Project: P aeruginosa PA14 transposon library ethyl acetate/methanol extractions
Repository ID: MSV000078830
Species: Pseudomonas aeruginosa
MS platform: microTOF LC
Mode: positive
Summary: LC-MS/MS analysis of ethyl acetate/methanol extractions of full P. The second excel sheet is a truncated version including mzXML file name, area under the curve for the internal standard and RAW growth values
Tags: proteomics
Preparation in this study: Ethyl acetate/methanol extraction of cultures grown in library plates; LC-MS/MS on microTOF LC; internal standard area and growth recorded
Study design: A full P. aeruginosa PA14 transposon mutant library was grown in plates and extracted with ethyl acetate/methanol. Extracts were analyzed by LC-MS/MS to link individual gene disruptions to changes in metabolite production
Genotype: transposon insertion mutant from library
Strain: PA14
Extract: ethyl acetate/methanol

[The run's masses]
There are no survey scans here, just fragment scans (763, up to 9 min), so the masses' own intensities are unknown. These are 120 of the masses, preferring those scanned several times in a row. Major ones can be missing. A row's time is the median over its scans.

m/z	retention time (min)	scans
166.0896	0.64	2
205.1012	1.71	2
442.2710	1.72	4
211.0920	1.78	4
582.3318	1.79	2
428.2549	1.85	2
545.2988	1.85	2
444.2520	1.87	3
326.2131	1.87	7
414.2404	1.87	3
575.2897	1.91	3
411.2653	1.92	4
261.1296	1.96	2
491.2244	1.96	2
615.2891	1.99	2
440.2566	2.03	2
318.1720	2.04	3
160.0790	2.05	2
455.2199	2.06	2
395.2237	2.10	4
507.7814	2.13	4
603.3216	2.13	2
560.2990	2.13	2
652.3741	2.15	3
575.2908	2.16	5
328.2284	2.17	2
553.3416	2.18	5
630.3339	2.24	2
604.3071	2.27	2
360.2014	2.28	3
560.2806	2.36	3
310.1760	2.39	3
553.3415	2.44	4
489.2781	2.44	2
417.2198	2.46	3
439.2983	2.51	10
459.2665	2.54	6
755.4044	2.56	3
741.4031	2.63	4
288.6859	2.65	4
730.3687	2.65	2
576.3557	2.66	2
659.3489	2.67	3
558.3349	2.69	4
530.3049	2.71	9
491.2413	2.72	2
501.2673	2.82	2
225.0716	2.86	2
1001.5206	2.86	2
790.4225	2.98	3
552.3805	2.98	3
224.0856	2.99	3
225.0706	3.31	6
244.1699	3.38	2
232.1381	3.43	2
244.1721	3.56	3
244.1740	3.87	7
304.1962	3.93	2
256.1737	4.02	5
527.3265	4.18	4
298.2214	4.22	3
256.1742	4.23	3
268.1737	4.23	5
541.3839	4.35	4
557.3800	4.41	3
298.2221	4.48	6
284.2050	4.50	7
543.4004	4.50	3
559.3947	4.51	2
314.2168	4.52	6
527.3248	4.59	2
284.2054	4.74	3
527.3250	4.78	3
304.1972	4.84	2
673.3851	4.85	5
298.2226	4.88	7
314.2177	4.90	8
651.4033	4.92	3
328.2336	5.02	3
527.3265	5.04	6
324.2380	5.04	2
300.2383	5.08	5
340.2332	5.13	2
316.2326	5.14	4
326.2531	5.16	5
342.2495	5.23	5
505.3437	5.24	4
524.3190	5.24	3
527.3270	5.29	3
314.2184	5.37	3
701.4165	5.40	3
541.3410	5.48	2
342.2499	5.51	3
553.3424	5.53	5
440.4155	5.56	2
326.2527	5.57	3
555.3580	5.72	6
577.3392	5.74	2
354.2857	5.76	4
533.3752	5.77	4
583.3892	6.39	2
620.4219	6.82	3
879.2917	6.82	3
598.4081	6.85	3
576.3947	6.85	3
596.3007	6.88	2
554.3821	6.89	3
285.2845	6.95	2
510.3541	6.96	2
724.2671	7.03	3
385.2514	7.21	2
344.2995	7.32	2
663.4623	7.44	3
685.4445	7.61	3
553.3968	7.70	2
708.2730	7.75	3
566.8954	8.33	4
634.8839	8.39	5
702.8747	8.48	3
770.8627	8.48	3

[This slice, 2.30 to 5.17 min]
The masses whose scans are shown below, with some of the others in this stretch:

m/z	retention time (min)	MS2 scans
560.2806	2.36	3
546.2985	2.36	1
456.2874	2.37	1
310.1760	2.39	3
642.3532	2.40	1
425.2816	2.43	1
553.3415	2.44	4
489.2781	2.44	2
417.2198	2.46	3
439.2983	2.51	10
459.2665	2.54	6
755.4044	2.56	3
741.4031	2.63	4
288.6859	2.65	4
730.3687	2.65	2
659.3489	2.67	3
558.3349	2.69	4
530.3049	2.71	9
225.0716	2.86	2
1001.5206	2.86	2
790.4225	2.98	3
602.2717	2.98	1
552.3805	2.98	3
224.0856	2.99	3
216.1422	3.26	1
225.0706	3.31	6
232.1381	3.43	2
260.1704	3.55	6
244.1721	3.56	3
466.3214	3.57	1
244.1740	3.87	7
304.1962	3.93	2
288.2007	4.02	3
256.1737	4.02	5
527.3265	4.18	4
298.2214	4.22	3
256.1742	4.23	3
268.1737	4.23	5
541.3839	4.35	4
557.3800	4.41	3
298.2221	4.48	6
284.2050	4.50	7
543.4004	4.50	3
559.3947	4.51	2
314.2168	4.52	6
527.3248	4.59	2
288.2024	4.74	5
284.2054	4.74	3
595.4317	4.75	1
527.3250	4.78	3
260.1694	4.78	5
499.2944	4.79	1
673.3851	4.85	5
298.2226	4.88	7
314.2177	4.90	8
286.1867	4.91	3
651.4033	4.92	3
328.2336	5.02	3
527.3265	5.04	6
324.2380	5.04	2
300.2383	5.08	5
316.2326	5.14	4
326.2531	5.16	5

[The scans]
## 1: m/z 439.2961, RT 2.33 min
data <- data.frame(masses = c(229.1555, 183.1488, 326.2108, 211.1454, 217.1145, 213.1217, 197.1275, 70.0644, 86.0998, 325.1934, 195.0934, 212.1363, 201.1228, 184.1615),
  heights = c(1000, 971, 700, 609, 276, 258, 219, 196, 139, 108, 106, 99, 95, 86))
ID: Likely formula C22H38N4O5 ([M+H]+, ion C22H39N4O5+). Class: Polypeptides. This scan alone may not settle the call.
Chance of each structure for C22H38N4O5 [M+H]+: 6% CCC(C)C(N)C(=O)N1CCCC1C(=O)NC(CC(C)C)C(=O)N1CCCC1C(=O)O (in silico) | 5% CC(C)CC(N)C(=O)N1CCCC1C(=O)NC(CC(C)C)C(=O)N1CCCC1C(=O)O (in silico) | 3% CCC(C)C(NC(=O)C1CCCN1C(=O)C(N)CC(C)C)C(=O)N1CCCC1C(=O)O (in silico) | 86% not listed

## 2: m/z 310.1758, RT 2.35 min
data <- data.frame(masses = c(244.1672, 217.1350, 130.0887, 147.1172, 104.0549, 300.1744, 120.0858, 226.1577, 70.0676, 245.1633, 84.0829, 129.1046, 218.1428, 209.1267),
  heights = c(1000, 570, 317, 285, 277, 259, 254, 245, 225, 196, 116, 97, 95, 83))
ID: Ion formula probably C19H21FN3+. This scan alone may not settle the call. Much of the strong signal is not assigned to this ion.

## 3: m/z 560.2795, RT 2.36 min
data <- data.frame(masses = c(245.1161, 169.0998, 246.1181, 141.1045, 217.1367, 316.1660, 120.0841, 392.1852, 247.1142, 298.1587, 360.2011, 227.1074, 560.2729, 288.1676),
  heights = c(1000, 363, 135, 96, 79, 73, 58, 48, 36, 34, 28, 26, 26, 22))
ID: [M+H]+ of C27H37N5O8; probably CC(N)C(=O)N1CCCC1C(=O)NC(Cc1ccccc1)C(=O)N1CCCC1C(=O)NC(CCC(=O)O)C(=O)O or a near isomer.

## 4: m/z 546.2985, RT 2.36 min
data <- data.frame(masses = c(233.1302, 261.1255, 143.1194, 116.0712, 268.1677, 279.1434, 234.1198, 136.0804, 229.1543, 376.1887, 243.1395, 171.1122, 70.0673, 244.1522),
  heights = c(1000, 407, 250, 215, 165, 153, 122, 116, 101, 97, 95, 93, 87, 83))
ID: Tentatively CC(N)C(=O)NC(C(=O)N1CCCC1C(=O)NC(Cc1ccc(O)cc1)C(=O)N1CCCC1C(=O)O)C(C)C or a related isomer (C27H39N5O7, [M+H]+). Class: Polypeptides. This scan alone may not settle the call.
Chance of each structure for C27H39N5O7 [M+H]+: 26% CC(N)C(=O)NC(C(=O)N1CCCC1C(=O)NC(Cc1ccc(O)cc1)C(=O)N1CCCC1C(=O)O)C(C)C | 74% not listed

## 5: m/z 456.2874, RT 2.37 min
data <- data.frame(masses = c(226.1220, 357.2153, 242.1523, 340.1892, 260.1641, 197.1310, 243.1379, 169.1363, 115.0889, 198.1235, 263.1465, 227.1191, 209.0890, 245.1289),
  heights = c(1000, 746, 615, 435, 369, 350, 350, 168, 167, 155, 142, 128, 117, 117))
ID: Likely formula C21H37N5O6 ([M+H]+, ion C21H38N5O6+). This scan alone may not settle the call.

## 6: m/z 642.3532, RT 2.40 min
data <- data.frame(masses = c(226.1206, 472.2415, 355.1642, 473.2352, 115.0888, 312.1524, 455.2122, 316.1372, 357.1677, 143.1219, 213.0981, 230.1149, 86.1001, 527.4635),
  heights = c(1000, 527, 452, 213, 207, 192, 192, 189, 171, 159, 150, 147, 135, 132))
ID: Ion formula probably C28H48N7O10+. This scan alone may not settle the call.

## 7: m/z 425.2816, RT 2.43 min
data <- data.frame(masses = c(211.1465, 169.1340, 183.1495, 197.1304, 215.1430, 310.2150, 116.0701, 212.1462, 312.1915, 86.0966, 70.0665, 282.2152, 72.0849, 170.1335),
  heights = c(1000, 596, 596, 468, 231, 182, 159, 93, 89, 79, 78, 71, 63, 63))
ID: Likely formula C21H36N4O5 ([M+H]+, ion C21H37N4O5+). This scan alone may not settle the call.
Chance of each structure for C21H36N4O5 [M+H]+: 10% CC(C)CC(N)C(=O)N1CCCC1C(=O)NC(C(=O)N1CCCC1C(=O)O)C(C)C (in silico) | 3% CCC(C)C(N)C(=O)N1CCCC1C(=O)NC(C(=O)N1CCCC1C(=O)O)C(C)C (in silico) | 87% not listed

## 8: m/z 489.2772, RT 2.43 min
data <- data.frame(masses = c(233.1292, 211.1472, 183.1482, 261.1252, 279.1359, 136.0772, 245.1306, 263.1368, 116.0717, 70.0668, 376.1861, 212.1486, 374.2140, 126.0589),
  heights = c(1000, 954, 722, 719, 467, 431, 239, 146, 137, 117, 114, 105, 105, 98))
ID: Tentatively CC(C)CC(N)C(=O)N1CCCC1C(=O)NC(Cc1ccc(O)cc1)C(=O)N1CCCC1C(=O)O or a related isomer (C25H36N4O6, [M+H]+). Class: Polypeptides. This scan alone may not settle the call.
Chance of each structure for C25H36N4O6 [M+H]+: 30% CC(C)CC(N)C(=O)N1CCCC1C(=O)NC(Cc1ccc(O)cc1)C(=O)N1CCCC1C(=O)O | 5% CCC(C)C(N)C(=O)N1CCCC1C(=O)NC(Cc1ccc(O)cc1)C(=O)N1CCCC1C(=O)O (in silico) | 65% not listed

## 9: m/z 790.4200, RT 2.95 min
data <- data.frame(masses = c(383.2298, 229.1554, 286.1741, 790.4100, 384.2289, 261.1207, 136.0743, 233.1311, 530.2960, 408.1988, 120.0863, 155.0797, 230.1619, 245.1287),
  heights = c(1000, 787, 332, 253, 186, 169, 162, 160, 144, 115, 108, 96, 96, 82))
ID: Tentatively CCC(C)C(NC(=O)C1CCCN1C(=O)CNC(=O)C1CCCN1C(=O)C(Cc1ccccc1)NC(=O)C1CCCN1C(=O)C(N)Cc1ccc(O)cc1)C(=O)O or a related isomer (C41H55N7O9, [M+H]+).

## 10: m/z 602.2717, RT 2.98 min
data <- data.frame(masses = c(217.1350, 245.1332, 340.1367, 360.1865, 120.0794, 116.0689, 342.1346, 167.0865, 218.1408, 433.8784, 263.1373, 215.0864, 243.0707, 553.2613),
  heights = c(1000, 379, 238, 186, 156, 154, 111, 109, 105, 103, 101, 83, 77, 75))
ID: Ion formula probably C29H40N5O7S+. This scan alone may not settle the call.
Chance of each structure for C29H39N5O7S [M+H]+: 14% CSCCC(NC(=O)C1CCC(=O)N1)C(=O)N1CCCC1C(=O)NC(Cc1ccccc1)C(=O)N1CCCC1C(=O)O (in silico) | 86% not listed

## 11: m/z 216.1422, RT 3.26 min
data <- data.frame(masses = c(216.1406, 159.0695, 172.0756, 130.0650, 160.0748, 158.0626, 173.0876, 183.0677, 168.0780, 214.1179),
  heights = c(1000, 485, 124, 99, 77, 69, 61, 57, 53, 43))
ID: Likely formula C14H17NO ([M+H]+, ion C14H18NO+). Class: Quinolines and derivatives.
Chance of each structure for C14H17NO [M+H]+: 7% Pseudane V, CCCCCc1cc(=O)c2ccccc2[nH]1 | 3% 2-pentylquinolin-8-ol, CCCCCc1ccc2cccc(O)c2n1 | 90% not listed

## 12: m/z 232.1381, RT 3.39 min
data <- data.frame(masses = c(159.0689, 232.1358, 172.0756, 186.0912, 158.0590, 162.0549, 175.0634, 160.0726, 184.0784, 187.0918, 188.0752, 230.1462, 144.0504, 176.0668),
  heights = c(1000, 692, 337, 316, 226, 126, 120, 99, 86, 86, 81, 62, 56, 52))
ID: Reads as calcium adduct ion (CaC13H22N+).

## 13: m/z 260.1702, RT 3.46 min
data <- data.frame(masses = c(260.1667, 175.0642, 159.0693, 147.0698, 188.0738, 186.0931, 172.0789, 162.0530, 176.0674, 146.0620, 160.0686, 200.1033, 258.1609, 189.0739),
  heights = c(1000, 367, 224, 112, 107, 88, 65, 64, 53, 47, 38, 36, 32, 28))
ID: Reads as calcium adduct ion (CaC15H26N+).

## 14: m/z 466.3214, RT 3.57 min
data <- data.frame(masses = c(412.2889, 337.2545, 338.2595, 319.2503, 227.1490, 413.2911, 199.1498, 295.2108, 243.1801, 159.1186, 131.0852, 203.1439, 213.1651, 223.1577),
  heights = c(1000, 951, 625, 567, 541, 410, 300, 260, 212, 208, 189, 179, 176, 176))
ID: Losses from the precursor: 3 H2O to 412.2889. Ion formula probably C26H44NO6+.

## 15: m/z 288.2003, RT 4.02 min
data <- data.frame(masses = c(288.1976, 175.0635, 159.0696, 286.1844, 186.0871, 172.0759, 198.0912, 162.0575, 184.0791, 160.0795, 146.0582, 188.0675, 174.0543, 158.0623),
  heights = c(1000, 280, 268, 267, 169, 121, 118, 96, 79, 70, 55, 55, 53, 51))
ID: Ion formula C18H26NO2+; adduct and structure open.

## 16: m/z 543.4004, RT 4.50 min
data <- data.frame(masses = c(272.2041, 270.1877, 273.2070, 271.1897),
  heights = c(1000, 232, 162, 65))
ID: Ion formula probably C36H51N2O2+.

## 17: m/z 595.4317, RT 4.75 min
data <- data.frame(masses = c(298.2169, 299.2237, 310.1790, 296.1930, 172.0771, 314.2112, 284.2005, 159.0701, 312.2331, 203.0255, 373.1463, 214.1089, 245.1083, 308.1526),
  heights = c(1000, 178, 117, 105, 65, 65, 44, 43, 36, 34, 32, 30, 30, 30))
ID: Ion formula probably C40H55N2O2+. Another ion of the same compound would help confirm this.

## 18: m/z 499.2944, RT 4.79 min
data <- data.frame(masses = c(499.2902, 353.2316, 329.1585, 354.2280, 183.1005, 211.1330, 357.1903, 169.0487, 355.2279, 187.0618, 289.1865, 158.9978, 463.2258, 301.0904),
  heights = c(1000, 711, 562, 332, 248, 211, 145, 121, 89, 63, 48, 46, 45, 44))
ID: Losses from the precursor: C6H10O4 to 353.2316. Tentatively CCCCCCCC(CC(=O)O)OC(=O)CC(CCCCC)OC1OC(C)C(O)C(O)C1O or a related isomer (C24H44O9, [M+Na]+).
Chance of each structure for C24H44O9 [M+Na]+: 14% CCCCCCCC(CC(=O)O)OC(=O)CC(CCCCC)OC1OC(C)C(O)C(O)C1O | 5% CCCCCCCC(CC(=O)OC(CCCCC)CC(=O)O)OC1OC(C)C(O)C(O)C1O (in silico) | 81% not listed

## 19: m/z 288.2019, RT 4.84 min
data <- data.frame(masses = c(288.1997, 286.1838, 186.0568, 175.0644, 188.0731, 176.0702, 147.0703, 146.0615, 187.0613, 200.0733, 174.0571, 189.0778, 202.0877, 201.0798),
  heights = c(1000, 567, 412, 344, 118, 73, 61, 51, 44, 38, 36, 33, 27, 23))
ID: Reads as calcium adduct ion (CaC17H30N+).

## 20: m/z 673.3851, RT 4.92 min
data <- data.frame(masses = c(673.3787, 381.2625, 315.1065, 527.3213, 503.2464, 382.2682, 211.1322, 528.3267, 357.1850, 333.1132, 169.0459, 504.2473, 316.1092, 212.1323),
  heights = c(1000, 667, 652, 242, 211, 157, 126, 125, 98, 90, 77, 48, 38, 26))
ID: Losses from the precursor: C6H10O4 to 527.3213. Tentatively Rha-Rha-C10-C10, CCCCCCCC(CC(=O)O)OC(=O)CC(CCCCCCC)OC1OC(C)C(O)C(O)C1OC1OC(C)C(O)C(O)C1O or a related isomer (C32H58O13, [M+Na]+).

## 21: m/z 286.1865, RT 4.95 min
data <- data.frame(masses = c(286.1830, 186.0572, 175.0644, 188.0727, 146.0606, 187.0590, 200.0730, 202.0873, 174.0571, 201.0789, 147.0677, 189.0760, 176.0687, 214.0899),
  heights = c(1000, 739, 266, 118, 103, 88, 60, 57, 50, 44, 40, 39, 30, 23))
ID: Reads as calcium adduct ion (CaC17H28N+).

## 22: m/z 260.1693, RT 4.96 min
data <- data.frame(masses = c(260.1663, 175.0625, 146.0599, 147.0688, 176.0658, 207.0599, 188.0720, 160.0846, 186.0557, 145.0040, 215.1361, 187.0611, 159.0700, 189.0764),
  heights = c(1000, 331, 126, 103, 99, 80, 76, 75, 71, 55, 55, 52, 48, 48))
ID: Reads as calcium adduct ion (CaC15H26N+). This scan alone may not settle the call.

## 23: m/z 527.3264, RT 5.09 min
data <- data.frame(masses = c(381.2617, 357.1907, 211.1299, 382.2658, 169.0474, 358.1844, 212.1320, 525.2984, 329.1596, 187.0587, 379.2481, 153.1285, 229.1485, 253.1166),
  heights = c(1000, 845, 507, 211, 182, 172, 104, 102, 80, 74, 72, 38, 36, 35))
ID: [M+Na]+ of C26H48O9; probably Rha-C10-C10, CCCCCCCC(CC(=O)O)OC(=O)CC(CCCCCCC)OC1OC(C)C(O)C(O)C1O or a near isomer.

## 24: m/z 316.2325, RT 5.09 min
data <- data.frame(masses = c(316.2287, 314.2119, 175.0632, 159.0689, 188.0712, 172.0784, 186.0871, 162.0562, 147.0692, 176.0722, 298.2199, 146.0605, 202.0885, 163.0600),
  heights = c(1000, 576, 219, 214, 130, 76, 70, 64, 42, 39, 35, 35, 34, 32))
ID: Likely formula C20H29NO2 ([M+H]+, ion C20H30NO2+).

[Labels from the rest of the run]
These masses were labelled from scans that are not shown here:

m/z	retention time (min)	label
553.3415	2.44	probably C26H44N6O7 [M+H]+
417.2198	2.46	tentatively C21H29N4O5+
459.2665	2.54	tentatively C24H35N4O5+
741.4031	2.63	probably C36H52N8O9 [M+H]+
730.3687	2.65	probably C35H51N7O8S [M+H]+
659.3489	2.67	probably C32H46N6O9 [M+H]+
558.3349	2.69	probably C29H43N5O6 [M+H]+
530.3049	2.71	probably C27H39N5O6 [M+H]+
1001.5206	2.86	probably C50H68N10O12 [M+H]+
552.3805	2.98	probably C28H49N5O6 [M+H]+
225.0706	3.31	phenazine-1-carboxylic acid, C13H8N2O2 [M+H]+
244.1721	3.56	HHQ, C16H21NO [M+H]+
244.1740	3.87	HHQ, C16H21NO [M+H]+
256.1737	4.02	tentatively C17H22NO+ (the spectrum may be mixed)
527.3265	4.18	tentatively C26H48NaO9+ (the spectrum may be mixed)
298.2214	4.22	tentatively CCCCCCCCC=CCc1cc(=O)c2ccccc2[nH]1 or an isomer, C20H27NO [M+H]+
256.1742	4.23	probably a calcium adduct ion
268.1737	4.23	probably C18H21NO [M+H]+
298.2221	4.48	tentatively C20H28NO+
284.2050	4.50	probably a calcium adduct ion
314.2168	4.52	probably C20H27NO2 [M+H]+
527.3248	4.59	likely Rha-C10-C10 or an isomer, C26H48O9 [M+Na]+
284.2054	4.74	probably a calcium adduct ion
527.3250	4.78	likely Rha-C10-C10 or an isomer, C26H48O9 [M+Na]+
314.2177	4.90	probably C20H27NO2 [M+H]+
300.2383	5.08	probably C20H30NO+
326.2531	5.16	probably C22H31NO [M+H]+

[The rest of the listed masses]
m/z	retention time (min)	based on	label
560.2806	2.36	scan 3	likely CC(N)C(=O)N1CCCC1C(=O)NC(Cc1ccccc1)C(=O)N1CCCC1C(=O)NC(CCC(=O)O)C(=O)O or an isomer, C27H37N5O8 [M+H]+
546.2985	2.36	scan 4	tentatively CC(N)C(=O)NC(C(=O)N1CCCC1C(=O)NC(Cc1ccc(O)cc1)C(=O)N1CCCC1C(=O)O)C(C)C or an isomer, C27H39N5O7 [M+H]+
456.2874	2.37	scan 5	probably C21H37N5O6 [M+H]+
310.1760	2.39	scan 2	tentatively C19H21FN3+ (the spectrum may be mixed)
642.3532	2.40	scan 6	tentatively C28H48N7O10+
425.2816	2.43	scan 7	probably C21H36N4O5 [M+H]+
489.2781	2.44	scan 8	tentatively CC(C)CC(N)C(=O)N1CCCC1C(=O)NC(Cc1ccc(O)cc1)C(=O)N1CCCC1C(=O)O or an isomer, C25H36N4O6 [M+H]+
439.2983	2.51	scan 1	probably C22H38N4O5 [M+H]+
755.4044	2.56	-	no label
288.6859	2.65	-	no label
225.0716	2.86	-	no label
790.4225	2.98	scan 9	tentatively CCC(C)C(NC(=O)C1CCCN1C(=O)CNC(=O)C1CCCN1C(=O)C(Cc1ccccc1)NC(=O)C1CCCN1C(=O)C(N)Cc1ccc(O)cc1)C(=O)O or an isomer, C41H55N7O9 [M+H]+
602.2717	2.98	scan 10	tentatively C29H40N5O7S+
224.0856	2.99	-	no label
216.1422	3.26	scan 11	probably C14H17NO [M+H]+
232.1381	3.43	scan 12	probably a calcium adduct ion
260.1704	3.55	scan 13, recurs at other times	probably a calcium adduct ion (perhaps background, or a peak's tail)
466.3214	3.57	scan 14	tentatively C26H44NO6+
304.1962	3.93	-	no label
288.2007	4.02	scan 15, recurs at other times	probably C18H26NO2+ (perhaps background, or a peak's tail)
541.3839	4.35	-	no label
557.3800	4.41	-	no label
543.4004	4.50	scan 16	tentatively C36H51N2O2+
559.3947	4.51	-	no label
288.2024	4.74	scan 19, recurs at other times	probably a calcium adduct ion (perhaps background, or a peak's tail)
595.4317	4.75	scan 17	tentatively C40H55N2O2+
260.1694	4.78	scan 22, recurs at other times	probably a calcium adduct ion (perhaps background, or a peak's tail)
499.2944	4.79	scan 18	tentatively CCCCCCCC(CC(=O)O)OC(=O)CC(CCCCC)OC1OC(C)C(O)C(O)C1O or an isomer, C24H44O9 [M+Na]+
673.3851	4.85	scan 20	tentatively Rha-Rha-C10-C10 or an isomer, C32H58O13 [M+Na]+
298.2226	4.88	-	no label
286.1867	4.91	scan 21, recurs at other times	probably a calcium adduct ion (perhaps background, or a peak's tail)
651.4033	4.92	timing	probably [M+H]+ of the molecule that gives 673.3851 (tentatively Rha-Rha-C10-C10 or an isomer)
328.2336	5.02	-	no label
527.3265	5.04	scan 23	likely Rha-C10-C10 or an isomer, C26H48O9 [M+Na]+
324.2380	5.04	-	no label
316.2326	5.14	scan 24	probably C20H29NO2 [M+H]+

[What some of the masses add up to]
- At 4.85 min, 2 masses probably come from one molecule, tentatively Rha-Rha-C10-C10 or an isomer (C32H58O13): 673.3851 [M+Na]+ and 651.4033 [M+H]+.